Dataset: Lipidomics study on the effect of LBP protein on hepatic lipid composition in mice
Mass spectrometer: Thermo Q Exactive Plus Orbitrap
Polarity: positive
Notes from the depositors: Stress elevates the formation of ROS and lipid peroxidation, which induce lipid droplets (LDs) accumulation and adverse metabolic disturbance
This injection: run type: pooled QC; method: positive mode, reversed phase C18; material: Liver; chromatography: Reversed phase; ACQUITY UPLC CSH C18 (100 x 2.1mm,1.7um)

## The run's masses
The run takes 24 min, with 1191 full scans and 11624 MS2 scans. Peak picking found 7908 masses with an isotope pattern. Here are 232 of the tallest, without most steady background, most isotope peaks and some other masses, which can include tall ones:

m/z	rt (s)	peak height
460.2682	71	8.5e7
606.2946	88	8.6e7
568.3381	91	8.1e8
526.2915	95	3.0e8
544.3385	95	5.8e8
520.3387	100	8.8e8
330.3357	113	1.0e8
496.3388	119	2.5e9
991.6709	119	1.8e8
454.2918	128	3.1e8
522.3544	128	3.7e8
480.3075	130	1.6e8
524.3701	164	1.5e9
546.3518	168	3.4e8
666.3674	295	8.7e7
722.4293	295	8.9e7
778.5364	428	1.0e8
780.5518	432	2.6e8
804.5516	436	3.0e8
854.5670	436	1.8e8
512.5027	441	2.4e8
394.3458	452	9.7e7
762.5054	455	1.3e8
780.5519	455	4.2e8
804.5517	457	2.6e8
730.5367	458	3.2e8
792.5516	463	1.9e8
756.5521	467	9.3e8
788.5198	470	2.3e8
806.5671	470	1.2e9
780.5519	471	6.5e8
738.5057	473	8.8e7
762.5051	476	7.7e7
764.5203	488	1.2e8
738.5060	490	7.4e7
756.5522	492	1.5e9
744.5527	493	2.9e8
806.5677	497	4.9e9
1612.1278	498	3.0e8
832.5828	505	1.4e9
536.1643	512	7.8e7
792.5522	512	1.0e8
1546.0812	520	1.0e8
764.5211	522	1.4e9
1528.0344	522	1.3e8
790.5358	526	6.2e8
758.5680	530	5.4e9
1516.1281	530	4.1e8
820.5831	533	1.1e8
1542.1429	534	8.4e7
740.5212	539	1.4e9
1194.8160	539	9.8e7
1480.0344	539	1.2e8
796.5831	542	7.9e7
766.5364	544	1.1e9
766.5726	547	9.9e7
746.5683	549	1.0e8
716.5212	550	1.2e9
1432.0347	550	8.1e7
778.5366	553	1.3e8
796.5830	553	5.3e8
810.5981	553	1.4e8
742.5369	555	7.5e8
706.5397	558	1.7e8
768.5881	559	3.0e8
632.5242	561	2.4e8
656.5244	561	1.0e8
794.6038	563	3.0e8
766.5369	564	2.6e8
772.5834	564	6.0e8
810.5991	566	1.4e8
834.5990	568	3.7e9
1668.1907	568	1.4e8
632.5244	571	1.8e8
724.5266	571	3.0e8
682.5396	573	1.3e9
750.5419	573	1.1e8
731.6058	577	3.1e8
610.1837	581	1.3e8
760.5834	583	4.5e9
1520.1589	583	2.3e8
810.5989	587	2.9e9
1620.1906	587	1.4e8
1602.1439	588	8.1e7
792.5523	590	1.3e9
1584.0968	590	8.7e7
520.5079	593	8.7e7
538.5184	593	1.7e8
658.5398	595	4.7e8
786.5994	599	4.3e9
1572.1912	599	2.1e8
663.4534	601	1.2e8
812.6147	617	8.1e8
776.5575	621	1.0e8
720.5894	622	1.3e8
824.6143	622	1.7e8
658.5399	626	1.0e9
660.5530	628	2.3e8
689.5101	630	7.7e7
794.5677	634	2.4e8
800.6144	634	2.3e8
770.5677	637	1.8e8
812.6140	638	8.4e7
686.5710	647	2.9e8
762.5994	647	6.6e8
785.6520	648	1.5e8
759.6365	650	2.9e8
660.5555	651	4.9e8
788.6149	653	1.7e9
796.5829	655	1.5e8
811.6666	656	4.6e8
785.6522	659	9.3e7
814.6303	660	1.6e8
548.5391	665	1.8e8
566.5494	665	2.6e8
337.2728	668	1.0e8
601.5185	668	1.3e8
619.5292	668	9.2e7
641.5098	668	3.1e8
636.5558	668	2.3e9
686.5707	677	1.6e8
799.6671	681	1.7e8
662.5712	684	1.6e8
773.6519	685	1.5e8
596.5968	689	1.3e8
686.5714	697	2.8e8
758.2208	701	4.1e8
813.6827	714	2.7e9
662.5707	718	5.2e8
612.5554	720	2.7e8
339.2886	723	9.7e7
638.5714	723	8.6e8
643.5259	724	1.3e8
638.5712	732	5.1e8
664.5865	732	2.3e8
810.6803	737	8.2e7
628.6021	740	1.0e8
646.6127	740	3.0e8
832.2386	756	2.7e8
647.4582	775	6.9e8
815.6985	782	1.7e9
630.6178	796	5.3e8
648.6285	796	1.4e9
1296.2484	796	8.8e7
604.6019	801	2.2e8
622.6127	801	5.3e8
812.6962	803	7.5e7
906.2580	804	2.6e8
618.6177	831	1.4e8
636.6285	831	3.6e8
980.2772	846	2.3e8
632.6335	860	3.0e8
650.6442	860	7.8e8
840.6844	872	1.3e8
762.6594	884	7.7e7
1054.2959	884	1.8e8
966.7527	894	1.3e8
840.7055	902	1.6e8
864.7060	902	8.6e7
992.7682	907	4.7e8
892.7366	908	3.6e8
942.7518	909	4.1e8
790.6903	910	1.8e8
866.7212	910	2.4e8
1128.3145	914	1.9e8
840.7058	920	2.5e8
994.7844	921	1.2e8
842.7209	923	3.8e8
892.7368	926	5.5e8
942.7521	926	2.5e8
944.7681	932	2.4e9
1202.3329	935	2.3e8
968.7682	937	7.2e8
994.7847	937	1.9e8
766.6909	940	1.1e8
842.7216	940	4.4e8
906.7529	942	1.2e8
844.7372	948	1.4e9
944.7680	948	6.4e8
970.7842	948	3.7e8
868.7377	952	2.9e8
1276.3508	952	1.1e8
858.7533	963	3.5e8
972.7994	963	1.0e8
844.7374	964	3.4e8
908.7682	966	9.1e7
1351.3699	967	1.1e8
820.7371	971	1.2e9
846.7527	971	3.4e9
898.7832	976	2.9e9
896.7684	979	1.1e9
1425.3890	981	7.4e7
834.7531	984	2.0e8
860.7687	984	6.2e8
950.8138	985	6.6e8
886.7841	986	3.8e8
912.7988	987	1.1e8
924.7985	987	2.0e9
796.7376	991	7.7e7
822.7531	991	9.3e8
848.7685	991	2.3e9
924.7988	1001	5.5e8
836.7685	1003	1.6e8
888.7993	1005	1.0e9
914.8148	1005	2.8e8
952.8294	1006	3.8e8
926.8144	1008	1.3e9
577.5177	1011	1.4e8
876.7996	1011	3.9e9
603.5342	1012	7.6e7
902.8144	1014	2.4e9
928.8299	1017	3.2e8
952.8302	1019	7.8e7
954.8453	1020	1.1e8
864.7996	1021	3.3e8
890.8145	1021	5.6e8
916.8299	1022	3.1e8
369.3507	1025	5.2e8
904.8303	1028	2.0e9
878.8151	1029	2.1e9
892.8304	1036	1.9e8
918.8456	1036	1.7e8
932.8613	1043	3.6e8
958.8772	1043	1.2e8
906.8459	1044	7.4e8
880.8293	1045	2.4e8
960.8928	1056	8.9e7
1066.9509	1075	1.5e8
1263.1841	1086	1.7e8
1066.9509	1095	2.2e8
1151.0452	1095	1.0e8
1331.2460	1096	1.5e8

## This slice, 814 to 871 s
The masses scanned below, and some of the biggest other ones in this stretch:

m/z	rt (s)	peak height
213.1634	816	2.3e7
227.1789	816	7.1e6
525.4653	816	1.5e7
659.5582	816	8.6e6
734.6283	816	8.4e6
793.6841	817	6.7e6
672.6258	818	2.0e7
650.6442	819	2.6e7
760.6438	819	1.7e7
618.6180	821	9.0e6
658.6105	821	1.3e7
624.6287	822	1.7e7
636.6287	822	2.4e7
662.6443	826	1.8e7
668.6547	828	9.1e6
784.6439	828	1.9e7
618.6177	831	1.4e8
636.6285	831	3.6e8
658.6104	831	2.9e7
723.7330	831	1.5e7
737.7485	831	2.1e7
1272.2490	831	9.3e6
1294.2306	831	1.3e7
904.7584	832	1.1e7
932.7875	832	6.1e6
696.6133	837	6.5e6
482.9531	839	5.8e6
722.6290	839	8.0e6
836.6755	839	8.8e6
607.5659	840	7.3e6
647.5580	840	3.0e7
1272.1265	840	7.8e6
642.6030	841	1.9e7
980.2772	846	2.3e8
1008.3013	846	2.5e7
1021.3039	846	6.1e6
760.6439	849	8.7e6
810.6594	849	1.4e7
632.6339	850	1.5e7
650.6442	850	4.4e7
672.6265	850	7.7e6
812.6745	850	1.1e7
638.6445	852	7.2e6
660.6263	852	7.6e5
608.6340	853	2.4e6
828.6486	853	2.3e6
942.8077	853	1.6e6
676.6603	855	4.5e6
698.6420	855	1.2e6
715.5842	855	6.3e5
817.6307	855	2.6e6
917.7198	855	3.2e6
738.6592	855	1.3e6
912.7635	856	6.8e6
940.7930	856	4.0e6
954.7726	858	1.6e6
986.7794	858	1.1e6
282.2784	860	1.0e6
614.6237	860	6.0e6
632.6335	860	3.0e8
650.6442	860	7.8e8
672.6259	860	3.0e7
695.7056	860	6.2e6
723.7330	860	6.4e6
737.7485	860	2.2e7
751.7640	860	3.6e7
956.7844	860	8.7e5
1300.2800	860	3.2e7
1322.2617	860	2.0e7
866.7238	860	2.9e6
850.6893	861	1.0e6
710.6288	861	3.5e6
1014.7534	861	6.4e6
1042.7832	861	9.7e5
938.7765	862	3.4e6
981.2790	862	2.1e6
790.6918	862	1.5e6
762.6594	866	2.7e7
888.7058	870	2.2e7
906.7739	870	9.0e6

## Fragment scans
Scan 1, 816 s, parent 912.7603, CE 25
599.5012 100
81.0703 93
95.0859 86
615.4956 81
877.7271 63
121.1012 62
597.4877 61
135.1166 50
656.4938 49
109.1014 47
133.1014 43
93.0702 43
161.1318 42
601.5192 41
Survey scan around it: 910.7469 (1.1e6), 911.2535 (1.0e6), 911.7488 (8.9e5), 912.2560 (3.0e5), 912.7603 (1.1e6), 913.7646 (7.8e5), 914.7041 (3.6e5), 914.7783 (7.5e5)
Ion formula C57H102NO7+; adduct and structure open. Confidence 0.92. Likely class: Glycerolipids.
Fragment ions: 81.0703: C6H9+; 93.0702: C7H9+; 95.0859: C7H11+; 109.1014: C8H13+; 121.1012: C9H13+; 133.1014: C10H13+; 135.1166: C10H15+; 597.4877: C39H65O4+; 601.5192: C39H69O4+; 877.7271: C57H97O6+

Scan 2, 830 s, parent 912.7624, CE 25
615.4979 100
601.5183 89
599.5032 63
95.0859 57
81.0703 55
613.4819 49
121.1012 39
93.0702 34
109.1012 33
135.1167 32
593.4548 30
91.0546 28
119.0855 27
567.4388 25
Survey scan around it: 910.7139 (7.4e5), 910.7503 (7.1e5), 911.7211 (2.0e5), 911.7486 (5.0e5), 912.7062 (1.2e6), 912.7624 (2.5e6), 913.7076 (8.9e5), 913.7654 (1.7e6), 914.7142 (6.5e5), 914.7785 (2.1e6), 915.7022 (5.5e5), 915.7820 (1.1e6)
Ion formula probably C57H102NO7+.
Fragment ions: 81.0703: C6H9+; 91.0546: C7H7+; 93.0702: C7H9+; 95.0859: C7H11+; 109.1012: C8H13+; 119.0855: C9H11+; 121.1012: C9H13+; 135.1167: C10H15+; 599.5032: C39H67O4+; 601.5183: C39H69O4+; 613.4819: C39H65O5+; 615.4979: C39H67O5+

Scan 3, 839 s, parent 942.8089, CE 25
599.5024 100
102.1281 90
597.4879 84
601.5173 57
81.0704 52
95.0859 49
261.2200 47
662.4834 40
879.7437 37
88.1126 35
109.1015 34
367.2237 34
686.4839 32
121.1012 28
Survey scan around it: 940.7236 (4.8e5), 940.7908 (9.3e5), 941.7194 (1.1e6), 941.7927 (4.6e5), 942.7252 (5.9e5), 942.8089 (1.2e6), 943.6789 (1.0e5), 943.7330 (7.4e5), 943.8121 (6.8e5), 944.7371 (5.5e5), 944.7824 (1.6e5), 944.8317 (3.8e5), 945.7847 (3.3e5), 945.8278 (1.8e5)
Small ions: 121.1012 C9H13+, 109.1015 C8H13+, 102.1281 C6H16N+, 95.0859 C7H11+, 88.1126 C5H14N+, 81.0704 C6H9+. Formula: undetermined. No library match.

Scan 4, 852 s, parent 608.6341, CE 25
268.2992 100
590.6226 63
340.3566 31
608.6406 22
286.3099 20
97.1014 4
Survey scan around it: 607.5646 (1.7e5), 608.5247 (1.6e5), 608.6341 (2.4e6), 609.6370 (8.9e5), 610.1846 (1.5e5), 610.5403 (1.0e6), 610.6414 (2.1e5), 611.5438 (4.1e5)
Ion C40H82NO2+, likely [M+H]+ of C40H81NO2; structure open.

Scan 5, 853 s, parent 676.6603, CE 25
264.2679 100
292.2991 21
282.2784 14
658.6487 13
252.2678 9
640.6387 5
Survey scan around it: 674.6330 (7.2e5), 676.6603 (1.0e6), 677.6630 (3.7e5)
Cer 18:1;O2/26:1, C44H85NO3, [M+H]+; ceramide by its class-specific fragments.
Fragment ions: 640.6387: C44H82NO+; 658.6487: C44H84NO2+

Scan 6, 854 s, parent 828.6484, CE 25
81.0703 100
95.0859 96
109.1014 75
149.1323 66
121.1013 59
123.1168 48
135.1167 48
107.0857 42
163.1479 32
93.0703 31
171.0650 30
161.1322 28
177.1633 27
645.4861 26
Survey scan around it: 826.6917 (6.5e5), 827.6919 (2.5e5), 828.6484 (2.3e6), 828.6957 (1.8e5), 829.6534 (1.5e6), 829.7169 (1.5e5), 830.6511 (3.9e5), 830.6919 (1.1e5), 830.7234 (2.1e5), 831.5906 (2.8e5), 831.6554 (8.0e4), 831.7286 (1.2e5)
Small ions: 163.1479 C12H19+, 161.1322 C12H17+, 149.1323 C11H17+, 135.1167 C10H15+, 123.1168 C9H15+, 121.1013 C9H13+, 109.1014 C8H13+, 107.0857 C8H11+, 95.0859 C7H11+, 93.0703 C7H9+, 81.0703 C6H9+. Formula: undetermined. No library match.

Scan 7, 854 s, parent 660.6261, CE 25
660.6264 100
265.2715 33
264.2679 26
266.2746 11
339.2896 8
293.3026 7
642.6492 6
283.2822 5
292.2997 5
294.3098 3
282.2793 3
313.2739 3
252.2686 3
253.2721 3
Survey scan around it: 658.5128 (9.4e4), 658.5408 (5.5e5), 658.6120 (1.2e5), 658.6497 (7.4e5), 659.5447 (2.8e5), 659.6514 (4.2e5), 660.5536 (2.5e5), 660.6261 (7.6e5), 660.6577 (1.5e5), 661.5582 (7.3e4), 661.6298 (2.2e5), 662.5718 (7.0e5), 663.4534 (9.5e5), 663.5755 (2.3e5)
Ion formula C41H83NNaO3+; adduct and structure open. This ion alone may not settle the call.

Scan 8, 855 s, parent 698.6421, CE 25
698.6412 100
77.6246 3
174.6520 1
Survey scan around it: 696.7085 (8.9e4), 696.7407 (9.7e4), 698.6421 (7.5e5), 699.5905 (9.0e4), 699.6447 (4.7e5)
Elutes with scan 5, and together they fit one molecule, C44H85NO3, as [M+H]+ there and [M+Na]+ here. The ion is then C44H85NNaO3+.

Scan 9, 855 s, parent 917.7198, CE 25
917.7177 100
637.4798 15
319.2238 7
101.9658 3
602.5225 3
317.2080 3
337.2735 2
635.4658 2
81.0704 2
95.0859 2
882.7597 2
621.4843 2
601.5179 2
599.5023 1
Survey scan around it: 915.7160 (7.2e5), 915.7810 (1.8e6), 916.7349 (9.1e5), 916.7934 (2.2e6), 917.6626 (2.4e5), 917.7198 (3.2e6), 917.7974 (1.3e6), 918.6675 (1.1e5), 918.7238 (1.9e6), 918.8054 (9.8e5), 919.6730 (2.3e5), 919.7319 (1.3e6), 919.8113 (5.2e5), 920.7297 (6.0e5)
Ion C57H98NaO7+, likely [M+Na]+ of C57H98O7; structure open. Confidence 0.77.
Fragment ions: 81.0704: C6H9+; 95.0859: C7H11+; 317.2080: C18H30NaO3+; 319.2238: C18H32NaO3+; 621.4843: C39H66NaO4+; 637.4798: C39H66NaO5+; 917.7177: C57H98NaO7+ precursor

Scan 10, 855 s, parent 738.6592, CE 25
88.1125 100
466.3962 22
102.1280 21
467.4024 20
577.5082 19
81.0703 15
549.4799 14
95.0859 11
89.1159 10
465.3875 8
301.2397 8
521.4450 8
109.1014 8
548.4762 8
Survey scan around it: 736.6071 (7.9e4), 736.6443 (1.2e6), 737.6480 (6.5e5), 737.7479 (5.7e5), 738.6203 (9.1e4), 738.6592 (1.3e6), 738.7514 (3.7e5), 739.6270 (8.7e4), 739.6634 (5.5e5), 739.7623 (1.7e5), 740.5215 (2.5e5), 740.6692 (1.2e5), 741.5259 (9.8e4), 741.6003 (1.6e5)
Small ions: 109.1014 C8H13+, 102.1280 C6H16N+, 95.0859 C7H11+, 88.1125 C5H14N+, 81.0703 C6H9+. Formula: undetermined. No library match.

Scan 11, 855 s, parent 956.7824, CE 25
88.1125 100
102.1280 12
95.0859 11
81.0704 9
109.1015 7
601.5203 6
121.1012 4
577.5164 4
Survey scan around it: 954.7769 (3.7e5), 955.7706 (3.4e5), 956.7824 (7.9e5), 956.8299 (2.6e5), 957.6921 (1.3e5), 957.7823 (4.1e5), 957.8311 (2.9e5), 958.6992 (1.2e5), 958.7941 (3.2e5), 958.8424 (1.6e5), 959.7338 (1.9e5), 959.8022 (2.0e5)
Small ions: 109.1015 C8H13+, 102.1280 C6H16N+, 95.0859 C7H11+, 88.1125 C5H14N+, 81.0704 C6H9+. Formula: undetermined. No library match.

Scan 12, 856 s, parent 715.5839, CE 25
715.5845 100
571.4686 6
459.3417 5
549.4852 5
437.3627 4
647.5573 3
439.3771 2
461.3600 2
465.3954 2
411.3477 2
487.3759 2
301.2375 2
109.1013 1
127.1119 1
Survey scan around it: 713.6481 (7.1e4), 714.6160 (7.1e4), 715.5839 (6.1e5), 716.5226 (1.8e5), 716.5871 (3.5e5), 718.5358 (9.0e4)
Ion formula probably C43H80NaO6+.
Fragment ions: 109.1013: C8H13+; 127.1119: C8H15O+; 301.2375: C17H33O4+; 411.3477: C25H47O4+; 439.3771: C25H52NaO4+; 461.3600: C27H50NaO4+; 465.3954: C29H53O4+; 487.3759: C29H52NaO4+; 549.4852: C33H66NaO4+; 571.4686: C35H64NaO4+; 647.5573: C39H76NaO5+; 715.5845: C43H80NaO6+ precursor

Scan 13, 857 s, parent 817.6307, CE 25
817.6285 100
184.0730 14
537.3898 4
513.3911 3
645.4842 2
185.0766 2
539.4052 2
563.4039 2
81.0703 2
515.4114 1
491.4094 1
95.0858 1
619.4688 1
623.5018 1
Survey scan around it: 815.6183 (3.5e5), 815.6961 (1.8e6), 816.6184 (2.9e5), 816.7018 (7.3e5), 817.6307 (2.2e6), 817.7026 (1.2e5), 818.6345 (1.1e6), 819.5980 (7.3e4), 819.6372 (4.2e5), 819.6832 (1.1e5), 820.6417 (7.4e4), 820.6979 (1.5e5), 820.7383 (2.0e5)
Small ions: 95.0858 C7H11+, 81.0703 C6H9+. Formula: undetermined. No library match.

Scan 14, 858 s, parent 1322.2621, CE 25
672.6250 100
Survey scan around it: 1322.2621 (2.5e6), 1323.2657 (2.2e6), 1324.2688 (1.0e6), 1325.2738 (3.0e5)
Ion formula C84H166N2NaO6+; adduct and structure open. This ion alone may not settle the call. Much of the strong signal is not assigned to this ion.

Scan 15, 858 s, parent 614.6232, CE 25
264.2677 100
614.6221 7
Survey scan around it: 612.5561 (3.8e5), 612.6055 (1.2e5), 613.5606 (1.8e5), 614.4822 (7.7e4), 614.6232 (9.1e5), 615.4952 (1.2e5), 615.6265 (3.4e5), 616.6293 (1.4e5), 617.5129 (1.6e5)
Ion formula probably C42H80NO+. This ion alone may not settle the call.

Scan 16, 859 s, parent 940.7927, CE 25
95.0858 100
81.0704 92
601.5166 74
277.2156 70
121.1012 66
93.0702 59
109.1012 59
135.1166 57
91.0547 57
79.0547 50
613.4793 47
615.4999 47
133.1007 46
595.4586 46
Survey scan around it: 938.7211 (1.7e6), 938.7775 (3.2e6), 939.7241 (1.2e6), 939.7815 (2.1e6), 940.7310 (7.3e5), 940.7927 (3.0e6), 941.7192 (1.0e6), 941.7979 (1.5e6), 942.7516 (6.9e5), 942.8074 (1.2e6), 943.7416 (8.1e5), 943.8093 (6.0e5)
Ion formula probably C59H106NO7+. A better scan would help confirm this. Confidence 0.81.
Fragment ions: 79.0547: C6H7+; 81.0704: C6H9+; 91.0547: C7H7+; 93.0702: C7H9+; 95.0858: C7H11+; 109.1012: C8H13+; 121.1012: C9H13+; 133.1007: C10H13+; 135.1166: C10H15+; 277.2156: C18H29O2+; 595.4586: C35H63O7+; 615.4999: C39H67O5+

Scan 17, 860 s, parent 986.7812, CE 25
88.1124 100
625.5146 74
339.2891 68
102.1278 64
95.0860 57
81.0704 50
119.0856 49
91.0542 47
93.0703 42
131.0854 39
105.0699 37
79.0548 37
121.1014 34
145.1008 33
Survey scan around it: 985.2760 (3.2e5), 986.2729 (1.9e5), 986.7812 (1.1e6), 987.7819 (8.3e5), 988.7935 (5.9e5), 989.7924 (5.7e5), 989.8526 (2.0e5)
Small ions: 145.1008 C11H13+, 131.0854 C10H11+, 121.1014 C9H13+, 119.0856 C9H11+, 105.0699 C8H9+, 102.1278 C6H16N+, 95.0860 C7H11+, 93.0703 C7H9+, 91.0542 C7H7+, 88.1124 C5H14N+, 81.0704 C6H9+, 79.0548 C6H7+. Commonly read as 91.0542 (benzyl or tropylium), though other structures fit. Formula: undetermined. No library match.

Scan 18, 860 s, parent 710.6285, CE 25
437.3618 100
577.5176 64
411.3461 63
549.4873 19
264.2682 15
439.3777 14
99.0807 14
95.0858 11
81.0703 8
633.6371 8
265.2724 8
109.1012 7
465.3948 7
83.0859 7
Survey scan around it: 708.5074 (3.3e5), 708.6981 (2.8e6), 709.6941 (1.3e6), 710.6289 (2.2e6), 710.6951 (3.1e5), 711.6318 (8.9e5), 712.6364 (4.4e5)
Level 3: TG 40:1 | C43H80O6 | [M+NH4]+.
Fragment ions: 81.0703: C6H9+; 83.0859: C6H11+; 95.0858: C7H11+; 99.0807: C6H11O+; 109.1012: C8H13+; 264.2682: C18H34N+; 411.3461: C25H47O4+; 437.3618: C27H49O4+; 439.3777: C27H51O4+; 465.3948: C29H53O4+; 549.4873: C35H65O4+

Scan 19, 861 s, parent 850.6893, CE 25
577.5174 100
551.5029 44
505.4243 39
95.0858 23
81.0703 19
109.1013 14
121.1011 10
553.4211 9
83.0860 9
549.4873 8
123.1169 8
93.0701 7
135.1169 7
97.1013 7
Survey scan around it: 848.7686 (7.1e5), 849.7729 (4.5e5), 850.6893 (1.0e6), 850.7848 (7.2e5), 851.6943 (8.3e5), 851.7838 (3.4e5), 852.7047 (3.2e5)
Ion formula probably C54H92NO6+. Confidence 0.75.
Fragment ions: 81.0703: C6H9+; 83.0860: C6H11+; 93.0701: C7H9+; 95.0858: C7H11+; 97.1013: C7H13+; 109.1013: C8H13+; 121.1011: C9H13+; 123.1169: C9H15+; 135.1169: C10H15+; 505.4243: C32H57O4+; 549.4873: C35H65O4+; 551.5029: C35H67O4+

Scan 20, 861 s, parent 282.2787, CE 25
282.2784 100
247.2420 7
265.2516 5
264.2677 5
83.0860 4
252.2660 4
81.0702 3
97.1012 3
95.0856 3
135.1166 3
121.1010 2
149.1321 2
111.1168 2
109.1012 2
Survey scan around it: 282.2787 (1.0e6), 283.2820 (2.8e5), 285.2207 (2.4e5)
Ion formula C18H36NO+; adduct and structure open. Confidence 0.99.
Fragment ions: 81.0702: C6H9+; 83.0860: C6H11+; 95.0856: C7H11+; 97.1012: C7H13+; 109.1012: C8H13+; 111.1168: C8H15+; 121.1010: C9H13+; 135.1166: C10H15+; 149.1321: C11H17+; 247.2420: C18H31+; 282.2784: C18H36NO+ precursor

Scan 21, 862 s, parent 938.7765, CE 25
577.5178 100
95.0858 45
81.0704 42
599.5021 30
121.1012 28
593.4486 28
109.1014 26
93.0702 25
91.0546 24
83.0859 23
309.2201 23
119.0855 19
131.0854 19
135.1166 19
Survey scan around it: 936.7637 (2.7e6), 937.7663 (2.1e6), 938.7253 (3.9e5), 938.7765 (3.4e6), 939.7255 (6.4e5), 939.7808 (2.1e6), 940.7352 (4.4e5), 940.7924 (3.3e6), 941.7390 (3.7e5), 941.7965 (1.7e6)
Ion formula probably C57H105NNaO7+. This ion alone may not settle the call. Confidence 0.62.
Fragment ions: 81.0704: C6H9+; 83.0859: C6H11+; 91.0546: C7H7+; 93.0702: C7H9+; 95.0858: C7H11+; 109.1014: C8H13+; 119.0855: C9H11+; 121.1012: C9H13+; 131.0854: C10H11+; 135.1166: C10H15+; 309.2201: C20H30NaO+

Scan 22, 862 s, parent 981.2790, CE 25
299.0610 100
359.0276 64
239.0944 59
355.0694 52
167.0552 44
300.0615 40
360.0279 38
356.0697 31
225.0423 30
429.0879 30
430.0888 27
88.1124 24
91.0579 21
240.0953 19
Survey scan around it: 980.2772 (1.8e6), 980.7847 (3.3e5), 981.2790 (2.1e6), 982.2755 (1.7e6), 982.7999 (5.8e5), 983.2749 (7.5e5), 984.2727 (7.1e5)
Likely siloxane background ion. Confidence 0.95.

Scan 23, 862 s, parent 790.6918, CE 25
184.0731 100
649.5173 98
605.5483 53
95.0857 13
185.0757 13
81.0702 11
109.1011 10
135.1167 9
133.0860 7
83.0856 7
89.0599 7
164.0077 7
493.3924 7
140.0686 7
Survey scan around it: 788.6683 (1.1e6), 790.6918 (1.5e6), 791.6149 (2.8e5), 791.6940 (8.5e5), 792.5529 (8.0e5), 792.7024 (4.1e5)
Small ions: 135.1167 C10H15+, 133.0860 C6H13O3+, 109.1011 C8H13+, 95.0857 C7H11+, 89.0599 C4H9O2+, 83.0856 C6H11+, 81.0702 C6H9+. Formula: undetermined. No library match.

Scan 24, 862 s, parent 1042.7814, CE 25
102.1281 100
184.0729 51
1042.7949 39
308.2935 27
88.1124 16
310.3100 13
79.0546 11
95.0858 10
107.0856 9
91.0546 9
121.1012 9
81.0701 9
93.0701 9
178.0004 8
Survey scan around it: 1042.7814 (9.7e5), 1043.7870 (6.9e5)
Small ions: 121.1012 C9H13+, 107.0856 C8H11+, 102.1281 C6H16N+, 95.0858 C7H11+, 93.0701 C7H9+, 91.0546 C7H7+, 88.1124 C5H14N+, 81.0701 C6H9+, 79.0546 C6H7+. Formula: undetermined. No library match.

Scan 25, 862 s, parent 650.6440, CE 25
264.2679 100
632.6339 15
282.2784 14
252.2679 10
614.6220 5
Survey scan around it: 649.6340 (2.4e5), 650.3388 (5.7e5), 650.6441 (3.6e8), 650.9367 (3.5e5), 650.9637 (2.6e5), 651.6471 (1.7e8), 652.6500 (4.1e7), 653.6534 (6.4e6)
The fragments point to ceramide: Cer 18:1;O2/24:0, C42H83NO3, [M+H]+. Double-bond positions are not determined.
Fragment ions: 632.6339: C42H82NO2+

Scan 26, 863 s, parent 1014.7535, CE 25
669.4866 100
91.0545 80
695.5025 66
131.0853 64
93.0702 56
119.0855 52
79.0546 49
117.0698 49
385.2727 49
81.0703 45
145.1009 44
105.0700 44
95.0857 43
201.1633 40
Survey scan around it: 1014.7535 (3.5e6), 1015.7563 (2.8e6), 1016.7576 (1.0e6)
Ion formula C67H100NO6+; adduct and structure open. Confidence 0.92.
Fragment ions: 79.0546: C6H7+; 81.0703: C6H9+; 91.0545: C7H7+; 93.0702: C7H9+; 95.0857: C7H11+; 105.0700: C8H9+; 117.0698: C9H9+; 119.0855: C9H11+; 131.0853: C10H11+; 145.1009: C11H13+; 201.1633: C15H21+; 669.4866: C45H65O4+; 695.5025: C47H67O4+

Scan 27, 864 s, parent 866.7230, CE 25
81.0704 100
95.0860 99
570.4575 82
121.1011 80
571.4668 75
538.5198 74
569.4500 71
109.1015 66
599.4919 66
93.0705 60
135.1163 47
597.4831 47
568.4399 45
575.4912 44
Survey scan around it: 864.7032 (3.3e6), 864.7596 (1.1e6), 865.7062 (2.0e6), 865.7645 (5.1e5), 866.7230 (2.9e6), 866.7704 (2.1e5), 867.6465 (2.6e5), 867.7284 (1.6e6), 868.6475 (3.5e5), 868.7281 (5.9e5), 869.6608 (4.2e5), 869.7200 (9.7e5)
Ion formula probably C55H96NO6+. Confidence 0.88. Likely class: Glycerolipids.
Fragment ions: 81.0704: C6H9+; 93.0705: C7H9+; 95.0860: C7H11+; 109.1015: C8H13+; 121.1011: C9H13+; 135.1163: C10H15+; 538.5198: C34H68NO3+; 575.4912: C36H65NO4+•; 599.4919: C38H65NO4+•

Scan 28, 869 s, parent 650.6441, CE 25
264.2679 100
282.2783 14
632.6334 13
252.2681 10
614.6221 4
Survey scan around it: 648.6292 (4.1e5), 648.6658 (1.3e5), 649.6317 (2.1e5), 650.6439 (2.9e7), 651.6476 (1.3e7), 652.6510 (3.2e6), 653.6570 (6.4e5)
ceramide; Cer 18:1;O2/24:0; C42H83NO3; [M+H]+.
Fragment ions: 252.2681: C17H34N+; 614.6221: C42H80NO+; 632.6334: C42H82NO2+

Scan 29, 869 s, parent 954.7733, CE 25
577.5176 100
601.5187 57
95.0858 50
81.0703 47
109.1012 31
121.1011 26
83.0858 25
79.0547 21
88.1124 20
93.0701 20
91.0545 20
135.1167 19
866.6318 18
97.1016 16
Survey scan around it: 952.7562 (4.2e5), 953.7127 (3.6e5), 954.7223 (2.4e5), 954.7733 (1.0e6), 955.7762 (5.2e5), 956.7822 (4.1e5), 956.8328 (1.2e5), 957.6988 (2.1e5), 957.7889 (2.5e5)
Ion formula C57H105NNaO8+; adduct and structure open. This ion alone may not settle the call. Confidence 0.94.
Fragment ions: 79.0547: C6H7+; 81.0703: C6H9+; 83.0858: C6H11+; 88.1124: C5H14N+; 91.0545: C7H7+; 93.0701: C7H9+; 95.0858: C7H11+; 97.1016: C7H13+; 109.1012: C8H13+; 121.1011: C9H13+; 135.1167: C10H15+; 577.5176: C35H70NaO4+

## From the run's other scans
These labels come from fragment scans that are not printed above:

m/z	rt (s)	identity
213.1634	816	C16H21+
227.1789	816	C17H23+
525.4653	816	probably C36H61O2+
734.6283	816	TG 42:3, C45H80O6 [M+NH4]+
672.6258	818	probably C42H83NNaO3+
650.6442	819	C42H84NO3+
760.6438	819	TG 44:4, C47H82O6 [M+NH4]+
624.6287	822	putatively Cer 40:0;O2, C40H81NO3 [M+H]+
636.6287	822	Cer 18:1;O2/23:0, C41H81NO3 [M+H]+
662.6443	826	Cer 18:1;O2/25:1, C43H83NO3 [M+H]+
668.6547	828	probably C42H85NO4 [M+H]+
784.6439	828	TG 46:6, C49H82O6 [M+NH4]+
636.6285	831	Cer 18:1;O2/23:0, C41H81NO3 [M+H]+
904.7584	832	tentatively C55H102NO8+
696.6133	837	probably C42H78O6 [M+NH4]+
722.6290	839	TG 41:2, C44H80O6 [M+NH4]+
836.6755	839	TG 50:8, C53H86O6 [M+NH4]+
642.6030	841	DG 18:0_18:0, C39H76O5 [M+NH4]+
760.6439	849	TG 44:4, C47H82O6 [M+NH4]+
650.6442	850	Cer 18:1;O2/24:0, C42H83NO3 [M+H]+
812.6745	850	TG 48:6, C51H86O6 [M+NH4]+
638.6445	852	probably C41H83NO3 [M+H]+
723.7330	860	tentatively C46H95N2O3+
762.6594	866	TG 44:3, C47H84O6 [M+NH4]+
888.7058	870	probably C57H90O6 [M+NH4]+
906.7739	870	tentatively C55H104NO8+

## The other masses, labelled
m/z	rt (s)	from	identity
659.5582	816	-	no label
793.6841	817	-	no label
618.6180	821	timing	probably [M+H-H2O]+ of the molecule that gives 636.6287 (Cer 18:1;O2/23:0)
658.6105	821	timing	probably [M+Na]+ of the molecule that gives 636.6287 (Cer 18:1;O2/23:0)
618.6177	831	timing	probably [M+H-H2O]+ of the molecule that gives 636.6285 (Cer 18:1;O2/23:0)
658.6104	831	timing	probably [M+Na]+ of the molecule that gives 636.6285 (Cer 18:1;O2/23:0)
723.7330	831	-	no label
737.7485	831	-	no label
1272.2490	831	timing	probably [2M+H]+ of the molecule that gives 636.6285 (Cer 18:1;O2/23:0)
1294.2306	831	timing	probably [2M+Na]+ of the molecule that gives 636.6285 (Cer 18:1;O2/23:0)
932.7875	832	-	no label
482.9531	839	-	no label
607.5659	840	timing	probably [M+H-H2O]+ of the molecule that gives 642.6030 (DG 18:0_18:0)
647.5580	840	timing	probably [M+Na]+ of the molecule that gives 642.6030 (DG 18:0_18:0)
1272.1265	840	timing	probably [2M+Na]+ of the molecule that gives 642.6030 (DG 18:0_18:0)
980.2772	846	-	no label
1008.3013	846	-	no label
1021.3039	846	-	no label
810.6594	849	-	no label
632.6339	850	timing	probably [M+H-H2O]+ of the molecule that gives 650.6442 (Cer 18:1;O2/24:0)
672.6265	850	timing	probably [M+Na]+ of the molecule that gives 650.6442 (Cer 18:1;O2/24:0)
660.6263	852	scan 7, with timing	probably [M+Na]+ of the molecule that gives 638.6445 (C41H83NO3)
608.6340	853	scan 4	probably C40H81NO2 [M+H]+
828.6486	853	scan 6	no label
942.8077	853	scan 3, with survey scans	probably an isotope peak of 940.7930
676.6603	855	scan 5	Cer 18:1;O2/26:1, C44H85NO3 [M+H]+
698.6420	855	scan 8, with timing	probably [M+Na]+ of the molecule that gives 676.6603 (Cer 18:1;O2/26:1)
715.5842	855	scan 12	tentatively C43H80NaO6+
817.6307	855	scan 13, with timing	probably [M+Na]+ of the molecule that gives 812.6745 (TG 48:6)
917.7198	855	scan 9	probably C57H98O7 [M+Na]+
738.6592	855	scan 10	no label
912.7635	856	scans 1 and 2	C57H102NO7+
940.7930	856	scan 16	tentatively C59H106NO7+
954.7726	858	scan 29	probably C57H105NNaO8+
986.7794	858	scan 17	no label
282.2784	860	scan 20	C18H36NO+
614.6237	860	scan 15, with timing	probably [M+H-2H2O]+ of the molecule that gives 650.6442 (Cer 18:1;O2/24:0)
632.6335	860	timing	probably [M+H-H2O]+ of the molecule that gives 650.6442 (Cer 18:1;O2/24:0)
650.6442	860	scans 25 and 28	Cer 18:1;O2/24:0, C42H83NO3 [M+H]+
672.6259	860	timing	probably [M+Na]+ of the molecule that gives 650.6442 (Cer 18:1;O2/24:0)
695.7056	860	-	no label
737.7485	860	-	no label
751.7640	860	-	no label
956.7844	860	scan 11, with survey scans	probably an isotope peak of 955.7760
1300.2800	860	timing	probably [2M+H]+ of the molecule that gives 650.6442 (Cer 18:1;O2/24:0)
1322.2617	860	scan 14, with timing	probably [2M+Na]+ of the molecule that gives 650.6442 (Cer 18:1;O2/24:0)
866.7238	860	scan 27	tentatively C55H96NO6+
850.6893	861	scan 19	tentatively C54H92NO6+
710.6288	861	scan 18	TG 40:1, C43H80O6 [M+NH4]+
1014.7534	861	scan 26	C67H100NO6+
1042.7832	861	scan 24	no label
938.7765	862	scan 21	tentatively C57H105NNaO7+
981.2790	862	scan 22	probably a siloxane background ion
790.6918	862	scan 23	no label

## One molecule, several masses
- At 822 s, 3 masses probably come from one molecule, Cer 18:1;O2/23:0 (C41H81NO3): 636.6287 [M+H]+, 658.6105 [M+Na]+ and 618.6180 [M+H-H2O]+.
- At 831 s, 5 masses probably come from one molecule, Cer 18:1;O2/23:0 (C41H81NO3): 636.6285 [M+H]+, 658.6104 [M+Na]+, 618.6177 [M+H-H2O]+, 1272.2490 [2M+H]+ and 1294.2306 [2M+Na]+.
- At 841 s, 4 masses probably come from one molecule, DG 18:0_18:0 (C39H76O5): 642.6030 [M+NH4]+, 647.5580 [M+Na]+, 607.5659 [M+H-H2O]+ and 1272.1265 [2M+Na]+.
- At 850 s, 3 masses probably come from one molecule, Cer 18:1;O2/24:0 (C42H83NO3): 650.6442 [M+H]+, 672.6265 [M+Na]+ and 632.6339 [M+H-H2O]+.
- At 850 s, 2 masses probably come from one molecule, TG 48:6 (C51H86O6): 812.6745 [M+NH4]+ and 817.6307 [M+Na]+.
- At 852 s, 2 masses probably come from one molecule, C41H83NO3: 638.6445 [M+H]+ and 660.6263 [M+Na]+.
- At 855 s, 2 masses probably come from one molecule, Cer 18:1;O2/26:1 (C44H85NO3): 676.6603 [M+H]+ and 698.6420 [M+Na]+.
- At 860 s, 6 masses probably come from one molecule, Cer 18:1;O2/24:0 (C42H83NO3): 650.6442 [M+H]+, 672.6259 [M+Na]+, 632.6335 [M+H-H2O]+, 614.6237 [M+H-2H2O]+, 1300.2800 [2M+H]+ and 1322.2617 [2M+Na]+.